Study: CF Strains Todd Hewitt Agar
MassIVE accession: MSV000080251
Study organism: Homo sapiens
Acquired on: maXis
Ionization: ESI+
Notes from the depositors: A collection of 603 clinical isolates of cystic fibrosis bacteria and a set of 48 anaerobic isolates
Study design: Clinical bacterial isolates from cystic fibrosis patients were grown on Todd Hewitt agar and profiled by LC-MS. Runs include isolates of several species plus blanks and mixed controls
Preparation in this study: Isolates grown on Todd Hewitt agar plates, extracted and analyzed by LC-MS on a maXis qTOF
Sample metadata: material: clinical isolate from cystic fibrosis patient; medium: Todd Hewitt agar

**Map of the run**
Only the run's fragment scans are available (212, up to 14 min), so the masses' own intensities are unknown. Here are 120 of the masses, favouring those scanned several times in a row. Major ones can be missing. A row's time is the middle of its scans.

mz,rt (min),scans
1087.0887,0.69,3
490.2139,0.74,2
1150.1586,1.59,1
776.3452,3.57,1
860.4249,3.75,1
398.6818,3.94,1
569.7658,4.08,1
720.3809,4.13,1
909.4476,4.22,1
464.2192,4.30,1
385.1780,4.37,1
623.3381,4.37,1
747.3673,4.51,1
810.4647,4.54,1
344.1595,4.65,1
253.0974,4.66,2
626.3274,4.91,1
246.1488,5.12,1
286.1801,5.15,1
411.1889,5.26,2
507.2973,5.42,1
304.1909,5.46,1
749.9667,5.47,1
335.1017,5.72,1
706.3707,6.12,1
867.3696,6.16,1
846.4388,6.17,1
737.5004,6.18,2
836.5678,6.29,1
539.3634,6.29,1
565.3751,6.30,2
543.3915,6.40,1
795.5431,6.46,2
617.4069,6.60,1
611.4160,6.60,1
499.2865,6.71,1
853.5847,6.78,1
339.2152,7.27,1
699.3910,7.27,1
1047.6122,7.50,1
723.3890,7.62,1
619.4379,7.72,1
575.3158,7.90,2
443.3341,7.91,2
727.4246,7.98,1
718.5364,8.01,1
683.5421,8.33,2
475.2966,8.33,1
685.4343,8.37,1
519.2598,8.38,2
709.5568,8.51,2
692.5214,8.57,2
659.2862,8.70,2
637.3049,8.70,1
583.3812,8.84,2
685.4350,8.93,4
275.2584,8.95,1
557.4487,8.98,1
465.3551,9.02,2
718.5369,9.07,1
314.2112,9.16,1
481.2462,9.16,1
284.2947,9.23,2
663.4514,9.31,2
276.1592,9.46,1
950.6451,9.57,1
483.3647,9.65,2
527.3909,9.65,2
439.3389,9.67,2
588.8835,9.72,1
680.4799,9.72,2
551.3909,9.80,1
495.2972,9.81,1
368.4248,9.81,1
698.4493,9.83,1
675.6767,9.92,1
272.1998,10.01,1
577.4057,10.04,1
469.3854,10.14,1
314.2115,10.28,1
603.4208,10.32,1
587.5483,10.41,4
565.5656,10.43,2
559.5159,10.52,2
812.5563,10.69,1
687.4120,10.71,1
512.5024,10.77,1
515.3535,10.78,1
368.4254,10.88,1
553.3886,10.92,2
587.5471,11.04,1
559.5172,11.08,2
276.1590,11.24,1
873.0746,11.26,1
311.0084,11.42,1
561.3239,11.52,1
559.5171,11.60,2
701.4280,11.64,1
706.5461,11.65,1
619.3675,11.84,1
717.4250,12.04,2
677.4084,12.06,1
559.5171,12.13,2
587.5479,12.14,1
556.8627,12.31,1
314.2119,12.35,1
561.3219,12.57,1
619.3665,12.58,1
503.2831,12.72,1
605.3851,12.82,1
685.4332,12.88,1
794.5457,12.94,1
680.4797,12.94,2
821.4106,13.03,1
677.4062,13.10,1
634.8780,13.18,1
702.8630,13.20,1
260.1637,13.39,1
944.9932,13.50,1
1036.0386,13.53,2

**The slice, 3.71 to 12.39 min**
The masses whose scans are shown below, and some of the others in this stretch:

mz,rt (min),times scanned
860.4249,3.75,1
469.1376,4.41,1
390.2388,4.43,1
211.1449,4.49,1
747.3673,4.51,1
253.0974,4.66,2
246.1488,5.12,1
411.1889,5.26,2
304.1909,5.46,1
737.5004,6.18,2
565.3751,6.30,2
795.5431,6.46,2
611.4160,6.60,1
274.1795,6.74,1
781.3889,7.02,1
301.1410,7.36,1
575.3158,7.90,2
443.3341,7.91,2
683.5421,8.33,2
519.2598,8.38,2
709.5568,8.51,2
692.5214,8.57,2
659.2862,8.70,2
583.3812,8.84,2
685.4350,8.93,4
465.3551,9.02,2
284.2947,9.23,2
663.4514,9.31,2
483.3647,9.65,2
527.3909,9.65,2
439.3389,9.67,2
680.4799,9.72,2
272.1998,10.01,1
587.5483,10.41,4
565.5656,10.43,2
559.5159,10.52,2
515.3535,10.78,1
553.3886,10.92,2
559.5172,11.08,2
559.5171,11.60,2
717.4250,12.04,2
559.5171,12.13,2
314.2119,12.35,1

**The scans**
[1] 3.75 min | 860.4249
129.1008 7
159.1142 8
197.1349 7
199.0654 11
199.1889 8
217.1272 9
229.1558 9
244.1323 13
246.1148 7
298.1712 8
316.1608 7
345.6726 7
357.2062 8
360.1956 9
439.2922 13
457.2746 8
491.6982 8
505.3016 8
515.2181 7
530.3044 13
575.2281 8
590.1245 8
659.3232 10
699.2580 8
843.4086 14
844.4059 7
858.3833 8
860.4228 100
Likely formula C41H59N9O10 ([M+Na]+, ion C41H59N9NaO10+). This ion alone may not settle the call. Confidence 0.80.
Assigned peaks:
- m/z 860.4228 C41H59N9NaO10+ precursor
- m/z 699.2580 C35H40N4NaO10+ loss of C6H19N5
- m/z 590.1245 C24H21N7NaO10+
- m/z 244.1323 C15H18NO2+

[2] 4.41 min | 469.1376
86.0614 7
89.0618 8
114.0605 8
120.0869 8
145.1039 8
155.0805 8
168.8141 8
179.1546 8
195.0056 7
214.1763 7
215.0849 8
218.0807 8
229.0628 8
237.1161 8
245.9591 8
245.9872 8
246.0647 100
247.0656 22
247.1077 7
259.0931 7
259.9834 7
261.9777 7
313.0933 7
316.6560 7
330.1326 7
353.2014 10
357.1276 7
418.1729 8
[2M+Na]+ of C13H9N3O, probably phenazine-1-carboxamide, NC(=O)c1cccc2nc3ccccc3nc12. This ion alone may not settle the call. Confidence 0.74.
Assigned peaks:
- m/z 313.0933 C18H14N2NaO2+ loss of C8H4N4
- m/z 215.0849 C17H11+

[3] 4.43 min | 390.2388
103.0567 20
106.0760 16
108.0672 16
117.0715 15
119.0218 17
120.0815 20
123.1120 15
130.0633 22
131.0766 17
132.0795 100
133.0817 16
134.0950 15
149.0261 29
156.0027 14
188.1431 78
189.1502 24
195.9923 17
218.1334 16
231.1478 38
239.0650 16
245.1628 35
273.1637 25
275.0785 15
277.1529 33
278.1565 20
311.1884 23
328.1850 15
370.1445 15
By mass alone: 120.0815 C8H10N+. Commonly read as 120.0815 (phenylalanine immonium), though other structures fit. No formula scored well. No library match.

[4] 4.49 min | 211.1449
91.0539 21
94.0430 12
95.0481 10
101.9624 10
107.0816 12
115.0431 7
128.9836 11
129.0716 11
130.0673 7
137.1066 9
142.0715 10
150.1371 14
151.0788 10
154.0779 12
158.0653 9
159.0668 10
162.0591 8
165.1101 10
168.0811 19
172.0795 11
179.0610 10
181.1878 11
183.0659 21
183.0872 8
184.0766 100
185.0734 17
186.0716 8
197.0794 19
By mass alone: 137.1066 C8H13N2+, 91.0539 C7H7+. Commonly read as 91.0539 (benzyl or tropylium), though other structures fit. No formula scored well. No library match.

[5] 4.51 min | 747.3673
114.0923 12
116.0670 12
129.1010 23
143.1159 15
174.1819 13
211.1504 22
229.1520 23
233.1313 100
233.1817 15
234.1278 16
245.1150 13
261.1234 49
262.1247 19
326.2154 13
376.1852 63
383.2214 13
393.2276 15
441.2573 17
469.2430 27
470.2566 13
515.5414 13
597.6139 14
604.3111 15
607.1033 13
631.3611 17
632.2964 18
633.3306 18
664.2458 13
Likely formula C39H50N6O9 ([M+H]+, ion C39H51N6O9+). This scan alone may not settle the call. Confidence 0.85.
Assigned peaks:
- m/z 633.3306 C35H45N4O7+ loss of C4H6N2O2
- m/z 632.2964 C35H42N3O8+ loss of C4H9N3O
- m/z 376.1852 C19H26N3O5+
- m/z 261.1234 C14H17N2O3+
- m/z 234.1278 C17H16N+
- m/z 233.1313 C18H17+
- m/z 129.1010 C6H13N2O+
- m/z 114.0923 C6H12NO+

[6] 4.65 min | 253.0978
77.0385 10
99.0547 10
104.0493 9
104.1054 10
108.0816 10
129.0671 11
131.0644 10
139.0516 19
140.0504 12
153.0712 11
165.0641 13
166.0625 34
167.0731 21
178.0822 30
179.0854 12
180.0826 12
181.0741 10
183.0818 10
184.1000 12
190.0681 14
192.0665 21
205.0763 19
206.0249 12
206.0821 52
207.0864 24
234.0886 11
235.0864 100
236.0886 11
Likely formula C15H12N2O2 ([M+H]+, ion C15H13N2O2+). Confidence 0.80.
Assigned peaks:
- m/z 235.0864 C15H11N2O+ loss of H2O
- m/z 205.0763 C14H9N2+ loss of CH4O2
- m/z 181.0741 C12H9N2+ loss of C3H4O2
- m/z 165.0641 C8H9N2O2+ loss of C7H4
- m/z 104.0493 C7H6N+ loss of C8H7NO2
- m/z 99.0547 C4H7N2O+ loss of C11H6O
- m/z 77.0385 C6H5+ loss of C9H8N2O2
Ranked candidates for C15H12N2O2 [M+H]+:
- 4-[(1-methylpyrrol-2-yl)methylidene]isoquinoline-1,3-dione, Cn1cccc1C=C1C(=O)NC(=O)c2ccccc21 (0.18)
- none of these (0.82)

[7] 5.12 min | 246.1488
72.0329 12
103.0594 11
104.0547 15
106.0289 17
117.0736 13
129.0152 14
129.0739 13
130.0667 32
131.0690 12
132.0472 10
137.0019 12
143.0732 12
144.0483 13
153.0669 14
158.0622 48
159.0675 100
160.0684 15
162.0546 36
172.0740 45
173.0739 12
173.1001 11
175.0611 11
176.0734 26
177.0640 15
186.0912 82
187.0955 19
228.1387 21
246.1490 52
Likely formula C15H19NO2 ([M+H]+, ion C15H20NO2+).

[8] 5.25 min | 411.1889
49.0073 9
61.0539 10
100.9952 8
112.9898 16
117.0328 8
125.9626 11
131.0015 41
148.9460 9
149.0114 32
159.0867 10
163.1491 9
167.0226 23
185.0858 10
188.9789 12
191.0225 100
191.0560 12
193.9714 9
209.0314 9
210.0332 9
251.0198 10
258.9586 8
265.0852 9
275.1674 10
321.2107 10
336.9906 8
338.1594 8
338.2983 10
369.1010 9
Best ion formula, uncertain: C21H28N2NaO5+. Confidence 0.54.
Assigned peaks:
- m/z 209.0314 C10H6N2NaO2+
- m/z 191.0560 C11H8N2Na+
- m/z 117.0328 C8H5O+
- m/z 49.0073 C4H+

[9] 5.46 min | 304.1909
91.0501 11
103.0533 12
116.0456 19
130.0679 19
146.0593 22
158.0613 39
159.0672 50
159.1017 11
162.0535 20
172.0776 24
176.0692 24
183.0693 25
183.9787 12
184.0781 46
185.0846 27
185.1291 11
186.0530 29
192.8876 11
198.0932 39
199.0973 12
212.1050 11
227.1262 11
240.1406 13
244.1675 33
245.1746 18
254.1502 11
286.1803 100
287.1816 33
Composition C18H26NO3+; not identified further.

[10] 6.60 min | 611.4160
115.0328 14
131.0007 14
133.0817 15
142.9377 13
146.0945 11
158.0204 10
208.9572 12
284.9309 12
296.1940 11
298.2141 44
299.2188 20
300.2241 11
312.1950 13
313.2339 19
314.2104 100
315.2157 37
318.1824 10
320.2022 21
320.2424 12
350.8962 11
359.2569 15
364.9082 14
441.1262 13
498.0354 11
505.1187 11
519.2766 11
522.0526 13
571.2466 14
No formula scored well. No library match.

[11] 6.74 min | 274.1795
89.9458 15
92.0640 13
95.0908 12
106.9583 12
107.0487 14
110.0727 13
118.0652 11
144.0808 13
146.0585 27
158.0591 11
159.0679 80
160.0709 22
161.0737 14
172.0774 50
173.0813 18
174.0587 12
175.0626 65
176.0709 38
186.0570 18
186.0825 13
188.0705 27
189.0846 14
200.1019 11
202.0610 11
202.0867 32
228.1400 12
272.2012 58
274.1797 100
Likely formula C17H23NO2 ([M+H]+, ion C17H24NO2+).

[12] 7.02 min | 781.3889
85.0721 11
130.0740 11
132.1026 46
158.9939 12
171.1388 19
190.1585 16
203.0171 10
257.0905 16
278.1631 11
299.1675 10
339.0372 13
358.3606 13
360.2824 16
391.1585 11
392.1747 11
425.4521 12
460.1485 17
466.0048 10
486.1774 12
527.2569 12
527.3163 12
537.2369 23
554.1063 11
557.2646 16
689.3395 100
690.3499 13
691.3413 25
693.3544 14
By mass alone: 171.1388 C10H19O2+, 132.1026 C6H14NO2+. No formula scored well. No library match.

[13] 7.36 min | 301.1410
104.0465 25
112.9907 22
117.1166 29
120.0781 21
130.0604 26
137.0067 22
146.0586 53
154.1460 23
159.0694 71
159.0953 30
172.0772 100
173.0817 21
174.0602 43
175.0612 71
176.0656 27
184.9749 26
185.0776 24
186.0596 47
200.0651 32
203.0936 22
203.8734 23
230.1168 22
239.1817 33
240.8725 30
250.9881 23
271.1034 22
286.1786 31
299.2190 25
Composition C16H22NaO4+; not identified further. This ion alone may not settle the call. Much of the strong signal is not assigned to this ion.

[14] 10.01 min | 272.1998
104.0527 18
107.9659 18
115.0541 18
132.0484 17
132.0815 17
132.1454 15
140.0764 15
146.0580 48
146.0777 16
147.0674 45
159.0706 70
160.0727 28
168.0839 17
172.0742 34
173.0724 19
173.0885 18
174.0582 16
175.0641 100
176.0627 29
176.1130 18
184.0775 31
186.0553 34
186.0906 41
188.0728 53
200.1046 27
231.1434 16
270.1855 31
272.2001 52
By mass alone: 132.0815 C9H10N+, 115.0541 C9H7+. No formula scored well. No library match.

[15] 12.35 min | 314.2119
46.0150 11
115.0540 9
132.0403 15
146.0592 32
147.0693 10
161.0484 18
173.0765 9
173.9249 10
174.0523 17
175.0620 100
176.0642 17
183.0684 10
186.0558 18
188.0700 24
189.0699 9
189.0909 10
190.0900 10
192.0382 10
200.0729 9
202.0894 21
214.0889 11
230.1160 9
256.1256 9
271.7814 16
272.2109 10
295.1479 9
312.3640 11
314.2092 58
Likely formula C20H27NO2 ([M+H]+, ion C20H28NO2+). Confidence 0.79. Class: Quinolines and derivatives.
Assigned peaks:
- m/z 314.2092 C20H28NO2+ precursor
- m/z 230.1160 C14H16NO2+ loss of C6H12
- m/z 189.0909 C12H13O2+ loss of C8H15N
- m/z 188.0700 C11H10NO2+ loss of C9H18
- m/z 186.0558 C11H8NO2+ loss of C9H20
- m/z 146.0592 C9H8NO+ loss of C11H20O
- m/z 115.0540 C9H7+ loss of C11H21NO2
Ranked candidates for C20H27NO2 [M+H]+:
- 1-hydroxy-2-[(Z)-undec-4-enyl]quinolin-4-one, CCCCCCC=CCCCc1cc(=O)c2ccccc2n1O (0.13)
- none of these (0.87)

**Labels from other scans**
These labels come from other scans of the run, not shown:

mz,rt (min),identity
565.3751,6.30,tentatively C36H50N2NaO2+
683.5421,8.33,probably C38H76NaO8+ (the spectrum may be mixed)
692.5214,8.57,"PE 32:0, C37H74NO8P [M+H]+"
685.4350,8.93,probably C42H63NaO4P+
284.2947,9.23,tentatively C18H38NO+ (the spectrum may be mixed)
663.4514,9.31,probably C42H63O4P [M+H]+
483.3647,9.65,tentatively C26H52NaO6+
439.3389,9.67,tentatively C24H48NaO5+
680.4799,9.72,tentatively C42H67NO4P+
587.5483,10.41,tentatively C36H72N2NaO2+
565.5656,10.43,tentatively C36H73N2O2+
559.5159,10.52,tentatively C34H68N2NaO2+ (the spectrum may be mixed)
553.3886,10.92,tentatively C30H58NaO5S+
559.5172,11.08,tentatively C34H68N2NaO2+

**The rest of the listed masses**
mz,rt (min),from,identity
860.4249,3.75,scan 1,probably C41H59N9O10 [M+Na]+
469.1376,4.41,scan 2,"likely phenazine-1-carboxamide, C13H9N3O [2M+Na]+"
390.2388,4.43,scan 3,unknown
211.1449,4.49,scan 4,unknown
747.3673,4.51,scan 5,probably C39H50N6O9 [M+H]+
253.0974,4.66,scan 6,probably C15H12N2O2 [M+H]+
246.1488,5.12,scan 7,probably C15H19NO2 [M+H]+
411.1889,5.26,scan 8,tentatively C21H28N2NaO5+
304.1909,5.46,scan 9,probably C18H26NO3+
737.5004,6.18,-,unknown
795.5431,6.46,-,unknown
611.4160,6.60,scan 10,unknown
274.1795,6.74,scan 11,probably C17H23NO2 [M+H]+
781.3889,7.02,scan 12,unknown
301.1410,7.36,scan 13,probably C16H22NaO4+ (the spectrum may be mixed)
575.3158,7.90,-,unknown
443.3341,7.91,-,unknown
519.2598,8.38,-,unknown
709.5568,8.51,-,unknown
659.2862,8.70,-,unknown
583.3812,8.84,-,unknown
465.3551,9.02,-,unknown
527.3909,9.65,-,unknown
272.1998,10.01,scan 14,unknown
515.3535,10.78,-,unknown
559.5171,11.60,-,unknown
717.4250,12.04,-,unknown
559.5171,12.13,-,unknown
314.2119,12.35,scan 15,probably C20H27NO2 [M+H]+